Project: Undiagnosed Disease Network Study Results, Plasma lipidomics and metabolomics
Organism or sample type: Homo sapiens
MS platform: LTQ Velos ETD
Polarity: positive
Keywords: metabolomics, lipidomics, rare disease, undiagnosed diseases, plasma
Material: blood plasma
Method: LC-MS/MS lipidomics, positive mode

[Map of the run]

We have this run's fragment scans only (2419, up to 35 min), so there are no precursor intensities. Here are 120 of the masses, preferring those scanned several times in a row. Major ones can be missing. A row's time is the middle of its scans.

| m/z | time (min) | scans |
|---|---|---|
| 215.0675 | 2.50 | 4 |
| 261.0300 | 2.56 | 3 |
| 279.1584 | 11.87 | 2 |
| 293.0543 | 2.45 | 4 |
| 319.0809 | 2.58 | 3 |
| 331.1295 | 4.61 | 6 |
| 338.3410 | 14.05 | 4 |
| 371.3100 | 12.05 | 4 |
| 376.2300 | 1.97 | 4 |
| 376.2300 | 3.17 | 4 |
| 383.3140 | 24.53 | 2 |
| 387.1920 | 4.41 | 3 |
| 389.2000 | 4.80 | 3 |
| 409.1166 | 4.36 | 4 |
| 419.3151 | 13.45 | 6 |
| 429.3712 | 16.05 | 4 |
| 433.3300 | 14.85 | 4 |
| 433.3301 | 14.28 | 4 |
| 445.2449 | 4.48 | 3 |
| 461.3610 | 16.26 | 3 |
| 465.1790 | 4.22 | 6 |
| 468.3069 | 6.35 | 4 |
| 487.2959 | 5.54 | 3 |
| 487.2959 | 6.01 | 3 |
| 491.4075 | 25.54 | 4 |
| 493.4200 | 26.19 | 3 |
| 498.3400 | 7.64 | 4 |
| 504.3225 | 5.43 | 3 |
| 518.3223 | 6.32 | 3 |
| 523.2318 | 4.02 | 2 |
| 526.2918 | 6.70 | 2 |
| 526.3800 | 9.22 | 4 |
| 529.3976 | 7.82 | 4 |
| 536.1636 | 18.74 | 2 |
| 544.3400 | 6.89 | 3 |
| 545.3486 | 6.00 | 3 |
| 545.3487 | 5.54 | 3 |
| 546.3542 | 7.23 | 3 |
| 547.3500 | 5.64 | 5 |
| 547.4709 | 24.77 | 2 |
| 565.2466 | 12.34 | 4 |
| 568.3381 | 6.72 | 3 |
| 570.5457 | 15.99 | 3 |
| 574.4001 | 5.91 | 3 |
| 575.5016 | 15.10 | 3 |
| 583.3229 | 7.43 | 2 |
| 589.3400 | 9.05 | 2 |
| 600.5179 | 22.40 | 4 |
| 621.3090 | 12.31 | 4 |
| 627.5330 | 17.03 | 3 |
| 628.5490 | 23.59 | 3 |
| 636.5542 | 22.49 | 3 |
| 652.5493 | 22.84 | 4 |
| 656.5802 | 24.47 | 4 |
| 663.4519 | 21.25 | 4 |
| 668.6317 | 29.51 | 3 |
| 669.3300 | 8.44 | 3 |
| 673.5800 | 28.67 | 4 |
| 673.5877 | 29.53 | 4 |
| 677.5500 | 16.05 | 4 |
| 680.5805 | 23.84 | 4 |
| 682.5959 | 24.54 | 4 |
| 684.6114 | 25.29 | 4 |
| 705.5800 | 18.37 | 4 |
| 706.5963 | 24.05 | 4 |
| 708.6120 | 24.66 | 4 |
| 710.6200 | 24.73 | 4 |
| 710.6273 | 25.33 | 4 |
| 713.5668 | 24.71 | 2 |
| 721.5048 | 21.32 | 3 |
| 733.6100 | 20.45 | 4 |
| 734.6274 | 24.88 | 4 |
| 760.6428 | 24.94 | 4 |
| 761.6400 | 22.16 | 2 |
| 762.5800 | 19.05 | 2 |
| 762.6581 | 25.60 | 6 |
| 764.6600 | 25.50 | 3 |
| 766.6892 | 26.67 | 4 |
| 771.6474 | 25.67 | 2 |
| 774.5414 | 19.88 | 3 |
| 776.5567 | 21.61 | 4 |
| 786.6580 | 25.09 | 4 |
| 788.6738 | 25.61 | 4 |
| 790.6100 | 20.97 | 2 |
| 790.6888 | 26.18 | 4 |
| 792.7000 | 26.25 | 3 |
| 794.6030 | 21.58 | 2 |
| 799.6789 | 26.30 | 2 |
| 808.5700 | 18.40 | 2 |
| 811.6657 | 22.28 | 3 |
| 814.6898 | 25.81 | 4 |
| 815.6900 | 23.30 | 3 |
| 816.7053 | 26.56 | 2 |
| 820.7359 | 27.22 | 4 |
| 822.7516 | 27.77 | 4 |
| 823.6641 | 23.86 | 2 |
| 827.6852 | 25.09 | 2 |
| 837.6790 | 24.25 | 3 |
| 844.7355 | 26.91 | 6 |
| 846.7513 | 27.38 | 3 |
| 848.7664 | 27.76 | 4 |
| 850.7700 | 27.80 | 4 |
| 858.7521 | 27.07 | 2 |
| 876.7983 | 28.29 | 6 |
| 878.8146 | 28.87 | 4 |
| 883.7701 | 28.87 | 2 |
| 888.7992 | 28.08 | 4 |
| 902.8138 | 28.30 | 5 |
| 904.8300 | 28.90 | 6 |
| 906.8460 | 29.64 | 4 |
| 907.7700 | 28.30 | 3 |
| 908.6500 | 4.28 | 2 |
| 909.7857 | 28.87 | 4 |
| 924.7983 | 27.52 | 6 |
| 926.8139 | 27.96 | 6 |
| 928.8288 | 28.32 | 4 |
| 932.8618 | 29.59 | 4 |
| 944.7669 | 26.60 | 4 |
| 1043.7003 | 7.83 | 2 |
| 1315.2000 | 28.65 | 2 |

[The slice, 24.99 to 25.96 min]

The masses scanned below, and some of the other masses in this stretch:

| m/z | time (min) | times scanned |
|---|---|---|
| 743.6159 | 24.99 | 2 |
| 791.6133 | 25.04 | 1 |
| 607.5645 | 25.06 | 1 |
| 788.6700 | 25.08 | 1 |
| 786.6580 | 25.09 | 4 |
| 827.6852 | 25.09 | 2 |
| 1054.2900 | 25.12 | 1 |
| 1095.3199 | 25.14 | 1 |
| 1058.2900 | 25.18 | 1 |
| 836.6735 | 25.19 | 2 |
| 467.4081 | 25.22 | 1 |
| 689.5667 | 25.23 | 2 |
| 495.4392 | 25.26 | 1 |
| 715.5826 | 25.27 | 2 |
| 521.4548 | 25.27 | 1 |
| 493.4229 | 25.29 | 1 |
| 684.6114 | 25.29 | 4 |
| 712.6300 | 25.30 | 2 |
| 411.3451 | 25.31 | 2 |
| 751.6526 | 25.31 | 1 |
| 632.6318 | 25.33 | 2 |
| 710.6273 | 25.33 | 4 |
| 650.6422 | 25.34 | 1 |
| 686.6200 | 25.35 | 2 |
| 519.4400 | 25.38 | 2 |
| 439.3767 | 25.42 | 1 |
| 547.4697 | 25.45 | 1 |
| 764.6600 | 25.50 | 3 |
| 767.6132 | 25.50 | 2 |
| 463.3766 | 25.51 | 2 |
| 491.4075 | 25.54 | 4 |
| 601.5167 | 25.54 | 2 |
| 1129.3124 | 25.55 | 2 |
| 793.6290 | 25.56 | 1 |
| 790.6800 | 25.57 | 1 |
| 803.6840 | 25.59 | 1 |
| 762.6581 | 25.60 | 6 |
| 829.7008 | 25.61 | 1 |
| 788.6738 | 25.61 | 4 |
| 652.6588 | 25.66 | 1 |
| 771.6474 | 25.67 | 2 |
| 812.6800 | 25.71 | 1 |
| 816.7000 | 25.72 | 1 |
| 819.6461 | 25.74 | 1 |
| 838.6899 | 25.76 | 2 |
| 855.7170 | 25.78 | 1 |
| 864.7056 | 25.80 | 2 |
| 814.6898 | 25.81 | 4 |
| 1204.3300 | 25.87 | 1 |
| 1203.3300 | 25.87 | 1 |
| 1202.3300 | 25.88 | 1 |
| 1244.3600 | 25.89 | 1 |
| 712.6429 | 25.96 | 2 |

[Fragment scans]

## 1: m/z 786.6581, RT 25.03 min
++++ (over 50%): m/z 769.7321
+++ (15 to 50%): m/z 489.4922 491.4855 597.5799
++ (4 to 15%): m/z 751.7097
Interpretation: Ion formula probably C49H88NO6+. Much of the strong signal is not assigned to this ion.

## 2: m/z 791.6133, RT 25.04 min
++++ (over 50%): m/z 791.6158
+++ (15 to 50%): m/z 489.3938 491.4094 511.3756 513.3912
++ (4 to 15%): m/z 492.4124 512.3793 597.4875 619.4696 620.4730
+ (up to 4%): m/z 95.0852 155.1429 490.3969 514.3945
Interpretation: Ion formula probably C49H84NaO6+.
Peak assignments: 95.0852 = C7H11+ | 155.1429 = C10H19O+ | 489.3938 = C31H53O4+ | 491.4094 = C31H55O4+ | 597.4875 = C39H65O4+ | 619.4696 = C39H64NaO4+ | 791.6158 = precursor

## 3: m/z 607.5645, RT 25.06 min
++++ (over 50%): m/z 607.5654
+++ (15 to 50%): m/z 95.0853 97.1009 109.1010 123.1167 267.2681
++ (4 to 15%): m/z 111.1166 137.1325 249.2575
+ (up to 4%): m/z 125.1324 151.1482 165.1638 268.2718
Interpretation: The ion is C39H75O4+. (p = 1.00). Class: Glycerolipids.
Peak assignments: 95.0853 = C7H11+ | 97.1009 = C7H13+ | 109.1010 = C8H13+ | 111.1166 = C8H15+ | 123.1167 = C9H15+ | 125.1324 = C9H17+ | 137.1325 = C10H17+ | 151.1482 = C11H19+ | 165.1638 = C12H21+ | 249.2575 = C18H33+ | 267.2681 = C18H35O+ | 607.5654 = precursor

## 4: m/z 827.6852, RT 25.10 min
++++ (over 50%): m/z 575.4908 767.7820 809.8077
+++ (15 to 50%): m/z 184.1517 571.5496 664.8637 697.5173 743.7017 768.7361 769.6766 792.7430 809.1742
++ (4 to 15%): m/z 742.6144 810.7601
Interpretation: The ion is C51H91N2O6+. Another ion of the same compound would help confirm this.

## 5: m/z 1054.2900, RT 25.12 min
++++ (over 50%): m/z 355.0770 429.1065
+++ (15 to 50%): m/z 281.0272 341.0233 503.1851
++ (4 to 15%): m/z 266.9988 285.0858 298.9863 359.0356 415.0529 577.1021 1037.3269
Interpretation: Likely siloxane background ion. A better scan would help confirm this. (p = 0.93)

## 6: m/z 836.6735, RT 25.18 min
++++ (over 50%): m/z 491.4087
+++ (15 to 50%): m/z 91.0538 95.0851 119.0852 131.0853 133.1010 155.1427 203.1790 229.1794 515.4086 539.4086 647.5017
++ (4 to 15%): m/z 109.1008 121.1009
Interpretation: Lipid: TG 50:8 (C53H86O6, [M+NH4]+).
Peak assignments: 91.0538 = C7H7+ | 95.0851 = C7H11+ | 109.1008 = C8H13+ | 119.0852 = C9H11+ | 121.1009 = C9H13+ | 131.0853 = C10H11+ | 133.1010 = C10H13+ | 155.1427 = C10H19O+ | 203.1790 = C15H23+ | 229.1794 = C13H25O3+ | 491.4087 = C31H55O4+ | 515.4086 = C33H55O4+ | 539.4086 = C35H55O4+ | 647.5017 = C43H67O4+

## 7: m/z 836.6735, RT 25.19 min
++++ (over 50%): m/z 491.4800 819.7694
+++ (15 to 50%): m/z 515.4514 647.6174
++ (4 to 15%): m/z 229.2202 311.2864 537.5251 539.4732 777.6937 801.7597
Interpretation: Ion formula probably C53H90NO6+.

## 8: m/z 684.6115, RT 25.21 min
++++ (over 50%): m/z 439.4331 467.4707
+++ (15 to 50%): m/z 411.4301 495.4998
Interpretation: The ion is C41H82NO6+. A better scan would help confirm this.

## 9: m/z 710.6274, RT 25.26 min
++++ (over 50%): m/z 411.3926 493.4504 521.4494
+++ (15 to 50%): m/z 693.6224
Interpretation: Ion formula probably C43H84NO6+.

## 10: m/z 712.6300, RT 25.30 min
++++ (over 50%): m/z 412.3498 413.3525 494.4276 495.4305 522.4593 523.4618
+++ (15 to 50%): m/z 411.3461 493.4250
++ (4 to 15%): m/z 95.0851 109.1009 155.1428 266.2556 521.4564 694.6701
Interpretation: Low-mass fragments fit 155.1428 C10H19O+, 109.1009 C8H13+, 95.0851 C7H11+. No formula scored well. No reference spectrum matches.

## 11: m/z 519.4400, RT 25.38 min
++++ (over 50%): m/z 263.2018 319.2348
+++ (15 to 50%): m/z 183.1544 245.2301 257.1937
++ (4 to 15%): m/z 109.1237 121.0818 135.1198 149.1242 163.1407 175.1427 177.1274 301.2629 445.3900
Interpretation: The ion is C33H59O4+. A better scan would help confirm this.

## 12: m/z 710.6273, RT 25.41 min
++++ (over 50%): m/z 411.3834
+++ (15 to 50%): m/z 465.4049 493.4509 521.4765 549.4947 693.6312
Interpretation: Ion formula probably C43H84NO6+.

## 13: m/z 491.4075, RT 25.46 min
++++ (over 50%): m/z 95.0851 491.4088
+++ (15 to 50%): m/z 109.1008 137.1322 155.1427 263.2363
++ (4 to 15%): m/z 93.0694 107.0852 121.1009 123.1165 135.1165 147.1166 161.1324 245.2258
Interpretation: The ion is C31H55O4+. (p = 0.98). Class: Glycerolipids.
Peak assignments: 93.0694 = C7H9+ | 95.0851 = C7H11+ | 107.0852 = C8H11+ | 109.1008 = C8H13+ | 121.1009 = C9H13+ | 123.1165 = C9H15+ | 135.1165 = C10H15+ | 137.1322 = C10H17+ | 147.1166 = C11H15+ | 155.1427 = C10H19O+ | 161.1324 = C12H17+ | 245.2258 = C18H29+ | 263.2363 = C18H31O+ | 491.4088 = precursor

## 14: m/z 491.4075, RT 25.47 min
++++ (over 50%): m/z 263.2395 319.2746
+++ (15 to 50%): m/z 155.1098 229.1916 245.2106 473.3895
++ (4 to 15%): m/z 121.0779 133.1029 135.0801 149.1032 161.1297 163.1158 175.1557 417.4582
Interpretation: The ion is C31H55O4+. A better scan would help confirm this.

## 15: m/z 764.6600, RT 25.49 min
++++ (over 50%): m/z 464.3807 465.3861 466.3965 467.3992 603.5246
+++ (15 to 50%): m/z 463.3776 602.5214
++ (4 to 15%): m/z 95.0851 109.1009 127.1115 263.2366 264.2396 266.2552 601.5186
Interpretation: Low-mass fragments fit 127.1115 C8H15O+, 109.1009 C8H13+, 95.0851 C7H11+. No formula scored well. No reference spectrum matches.

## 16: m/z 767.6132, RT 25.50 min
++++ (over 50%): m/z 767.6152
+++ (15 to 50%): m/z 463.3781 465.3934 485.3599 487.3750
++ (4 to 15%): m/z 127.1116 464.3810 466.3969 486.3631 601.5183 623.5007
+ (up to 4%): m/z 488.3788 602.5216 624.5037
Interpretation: Ion formula probably C47H84NaO6+.
Peak assignments: 127.1116 = C8H15O+ | 463.3781 = C29H51O4+ | 465.3934 = C29H53O4+ | 487.3750 = C29H52NaO4+ | 601.5183 = C39H69O4+ | 623.5007 = C39H68NaO4+ | 767.6152 = precursor

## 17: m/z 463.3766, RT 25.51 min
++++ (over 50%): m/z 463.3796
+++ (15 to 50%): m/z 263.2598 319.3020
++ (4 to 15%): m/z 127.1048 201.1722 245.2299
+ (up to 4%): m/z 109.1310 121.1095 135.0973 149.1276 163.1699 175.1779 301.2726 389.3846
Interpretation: The ion is C29H51O4+. A better scan would help confirm this.

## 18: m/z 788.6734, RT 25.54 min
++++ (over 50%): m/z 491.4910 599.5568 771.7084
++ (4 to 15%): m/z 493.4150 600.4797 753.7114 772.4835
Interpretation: Ion formula probably C49H90NO6+.

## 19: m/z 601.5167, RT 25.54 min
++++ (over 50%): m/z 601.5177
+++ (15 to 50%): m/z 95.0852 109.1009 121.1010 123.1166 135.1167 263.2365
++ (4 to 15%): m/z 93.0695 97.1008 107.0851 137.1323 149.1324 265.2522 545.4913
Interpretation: Ion formula probably C39H69O4+. (p = 0.85).
Peak assignments: 93.0695 = C7H9+ | 95.0852 = C7H11+ | 97.1008 = C7H13+ | 107.0851 = C8H11+ | 109.1009 = C8H13+ | 121.1010 = C9H13+ | 123.1166 = C9H15+ | 135.1167 = C10H15+ | 137.1323 = C10H17+ | 149.1324 = C11H17+ | 263.2365 = C18H31O+ | 265.2522 = C18H33O+ | 545.4913 = C36H65O3+ loss of C3H4O | 601.5177 = precursor

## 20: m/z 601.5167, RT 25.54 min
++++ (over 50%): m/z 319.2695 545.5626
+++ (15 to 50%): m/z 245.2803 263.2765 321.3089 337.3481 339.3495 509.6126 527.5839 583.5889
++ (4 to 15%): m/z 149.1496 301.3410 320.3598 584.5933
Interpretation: Ion formula probably C39H69O4+. A better scan would help confirm this.

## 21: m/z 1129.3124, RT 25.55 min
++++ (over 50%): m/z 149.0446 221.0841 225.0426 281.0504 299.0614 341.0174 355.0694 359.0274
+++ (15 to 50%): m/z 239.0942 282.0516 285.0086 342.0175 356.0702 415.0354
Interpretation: Low-mass fragments fit 149.0446 C5H9O5+. No formula scored well. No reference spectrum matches.

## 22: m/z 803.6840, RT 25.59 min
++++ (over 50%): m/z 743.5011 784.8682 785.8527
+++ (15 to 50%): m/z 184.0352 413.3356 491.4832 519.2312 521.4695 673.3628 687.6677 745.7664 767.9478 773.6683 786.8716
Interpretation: The ion is C49H91N2O6+. Another ion of the same compound would help confirm this.

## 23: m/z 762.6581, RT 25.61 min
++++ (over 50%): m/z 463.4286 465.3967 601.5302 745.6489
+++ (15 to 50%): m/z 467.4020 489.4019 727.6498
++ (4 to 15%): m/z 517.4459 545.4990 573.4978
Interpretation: Ion formula probably C47H88NO6+. Much of the strong signal is not assigned to this ion.

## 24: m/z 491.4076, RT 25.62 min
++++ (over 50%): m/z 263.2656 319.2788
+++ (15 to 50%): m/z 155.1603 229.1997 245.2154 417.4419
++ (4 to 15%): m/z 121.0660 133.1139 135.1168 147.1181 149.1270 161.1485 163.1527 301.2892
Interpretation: Ion formula probably C31H55O4+.

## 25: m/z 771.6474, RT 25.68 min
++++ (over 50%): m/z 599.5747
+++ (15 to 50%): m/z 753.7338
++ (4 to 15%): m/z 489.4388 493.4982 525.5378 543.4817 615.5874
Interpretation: Likely formula C49H86O6 ([M+H]+, ion C49H87O6+). A better scan would help confirm this. (p = 0.80).
Peak assignments: 493.4982 = C33H65O2+ | 525.5378 = C38H69+ | 599.5747 = C41H75O2+

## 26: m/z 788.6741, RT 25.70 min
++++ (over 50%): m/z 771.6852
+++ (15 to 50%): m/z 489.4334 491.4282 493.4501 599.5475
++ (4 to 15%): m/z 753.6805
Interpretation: Appears at about the same time as scan 25, and together they fit one molecule, C49H86O6, as [M+H]+ there and [M+NH4]+ here. The ion is then C49H90NO6+.

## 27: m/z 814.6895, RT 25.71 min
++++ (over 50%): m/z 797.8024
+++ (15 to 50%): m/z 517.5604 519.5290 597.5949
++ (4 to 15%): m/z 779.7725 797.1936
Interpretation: The ion is C51H92NO6+. A better scan would help confirm this. Much of the strong signal is not assigned to this ion.

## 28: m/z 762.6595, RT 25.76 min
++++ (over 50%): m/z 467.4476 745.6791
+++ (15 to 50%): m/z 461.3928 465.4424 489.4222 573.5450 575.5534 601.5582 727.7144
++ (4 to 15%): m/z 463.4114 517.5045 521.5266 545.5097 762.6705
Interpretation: Ion formula probably C47H88NO6+. A better scan would help confirm this.

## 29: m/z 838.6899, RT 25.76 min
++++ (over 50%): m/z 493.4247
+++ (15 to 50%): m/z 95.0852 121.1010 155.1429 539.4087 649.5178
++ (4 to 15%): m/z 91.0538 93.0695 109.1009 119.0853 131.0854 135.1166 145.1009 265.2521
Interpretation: [M+NH4]+ of TG 50:7, C53H88O6 (rule-based lipid annotation).
Peak assignments: 91.0538 = C7H7+ | 93.0695 = C7H9+ | 95.0852 = C7H11+ | 109.1009 = C8H13+ | 119.0853 = C9H11+ | 121.1010 = C9H13+ | 131.0854 = C10H11+ | 135.1166 = C10H15+ | 145.1009 = C11H13+ | 155.1429 = C10H19O+ | 265.2521 = C18H33O+ | 493.4247 = C31H57O4+ | 539.4087 = C35H55O4+ | 649.5178 = C43H69O4+

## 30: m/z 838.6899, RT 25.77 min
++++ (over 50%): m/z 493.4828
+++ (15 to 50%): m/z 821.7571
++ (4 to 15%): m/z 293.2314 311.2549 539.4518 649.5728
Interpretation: Ion formula probably C53H92NO6+. (p = 0.79). Class: Glycerolipids.
Peak assignments: 293.2314 = C15H33O5+

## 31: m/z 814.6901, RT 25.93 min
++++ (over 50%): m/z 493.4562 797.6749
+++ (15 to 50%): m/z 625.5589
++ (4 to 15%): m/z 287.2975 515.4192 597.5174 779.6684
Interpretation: Ion formula probably C51H92NO6+. A better scan would help confirm this. Much of the strong signal is not assigned to this ion.

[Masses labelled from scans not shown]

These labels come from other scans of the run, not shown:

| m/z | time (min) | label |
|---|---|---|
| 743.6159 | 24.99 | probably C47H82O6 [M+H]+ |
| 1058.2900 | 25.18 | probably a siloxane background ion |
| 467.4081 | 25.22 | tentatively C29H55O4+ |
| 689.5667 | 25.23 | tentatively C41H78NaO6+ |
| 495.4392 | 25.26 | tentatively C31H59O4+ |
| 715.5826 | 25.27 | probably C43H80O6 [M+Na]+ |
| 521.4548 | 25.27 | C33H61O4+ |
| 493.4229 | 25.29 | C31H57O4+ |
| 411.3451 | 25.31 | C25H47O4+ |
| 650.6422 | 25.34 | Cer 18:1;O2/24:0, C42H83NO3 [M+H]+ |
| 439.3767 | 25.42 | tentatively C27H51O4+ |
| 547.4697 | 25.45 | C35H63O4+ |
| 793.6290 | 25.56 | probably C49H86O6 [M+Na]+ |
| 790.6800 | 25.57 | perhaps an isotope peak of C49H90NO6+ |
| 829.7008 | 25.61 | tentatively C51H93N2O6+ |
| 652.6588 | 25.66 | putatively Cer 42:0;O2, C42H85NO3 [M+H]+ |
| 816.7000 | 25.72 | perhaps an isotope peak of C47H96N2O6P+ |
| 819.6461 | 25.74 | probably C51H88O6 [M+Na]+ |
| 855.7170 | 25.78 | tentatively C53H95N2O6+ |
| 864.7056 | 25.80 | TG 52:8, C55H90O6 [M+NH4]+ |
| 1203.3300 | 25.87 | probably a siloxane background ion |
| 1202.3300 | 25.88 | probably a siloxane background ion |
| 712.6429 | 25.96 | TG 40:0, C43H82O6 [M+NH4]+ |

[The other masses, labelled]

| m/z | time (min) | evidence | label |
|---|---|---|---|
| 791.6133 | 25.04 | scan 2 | tentatively C49H84NaO6+ |
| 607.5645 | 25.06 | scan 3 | C39H75O4+ |
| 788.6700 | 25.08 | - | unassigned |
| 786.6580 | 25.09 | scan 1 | tentatively C49H88NO6+ (the spectrum may be mixed) |
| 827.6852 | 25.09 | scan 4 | probably C51H91N2O6+ |
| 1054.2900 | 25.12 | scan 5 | probably a siloxane background ion |
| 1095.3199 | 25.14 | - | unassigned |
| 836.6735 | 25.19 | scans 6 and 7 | TG 50:8, C53H86O6 [M+NH4]+ |
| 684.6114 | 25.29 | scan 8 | probably C41H82NO6+ |
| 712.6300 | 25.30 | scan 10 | unassigned |
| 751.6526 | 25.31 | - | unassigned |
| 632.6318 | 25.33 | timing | probably [M+H-H2O]+ of the molecule that gives 650.6422 (Cer 18:1;O2/24:0) |
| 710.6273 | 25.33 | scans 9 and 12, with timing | probably [M+NH4]+ of the molecule that gives 715.5826 (C43H80O6) |
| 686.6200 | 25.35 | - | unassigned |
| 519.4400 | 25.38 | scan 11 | probably C33H59O4+ |
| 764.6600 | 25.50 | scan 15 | unassigned |
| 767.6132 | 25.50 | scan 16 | tentatively C47H84NaO6+ |
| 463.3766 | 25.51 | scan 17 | probably C29H51O4+ |
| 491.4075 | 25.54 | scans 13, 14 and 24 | C31H55O4+ |
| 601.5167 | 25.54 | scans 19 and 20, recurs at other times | tentatively C39H69O4+ (perhaps background, or a peak's tail) |
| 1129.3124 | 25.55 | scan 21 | unassigned |
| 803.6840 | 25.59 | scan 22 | probably C49H91N2O6+ |
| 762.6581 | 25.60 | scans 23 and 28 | tentatively C47H88NO6+ (the spectrum may be mixed) |
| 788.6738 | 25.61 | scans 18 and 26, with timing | probably [M+NH4]+ of the molecule that gives 771.6474 (C49H86O6) |
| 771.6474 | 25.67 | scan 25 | probably C49H86O6 [M+H]+ |
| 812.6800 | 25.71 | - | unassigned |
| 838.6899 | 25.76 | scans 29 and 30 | TG 50:7, C53H88O6 [M+NH4]+ |
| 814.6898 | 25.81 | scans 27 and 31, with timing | probably [M+NH4]+ of the molecule that gives 819.6461 (C51H88O6) |
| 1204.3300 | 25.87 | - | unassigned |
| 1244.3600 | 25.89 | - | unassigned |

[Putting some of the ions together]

- At 25.27 min, 2 masses probably come from one molecule, C43H80O6: 715.5826 [M+Na]+ and 710.6273 [M+NH4]+.
- At 25.34 min, 2 masses probably come from one molecule, Cer 18:1;O2/24:0 (C42H83NO3): 650.6422 [M+H]+ and 632.6318 [M+H-H2O]+.
- At 25.67 min, 2 masses probably come from one molecule, C49H86O6: 771.6474 [M+H]+ and 788.6738 [M+NH4]+.
- At 25.74 min, 2 masses probably come from one molecule, C51H88O6: 819.6461 [M+Na]+ and 814.6898 [M+NH4]+.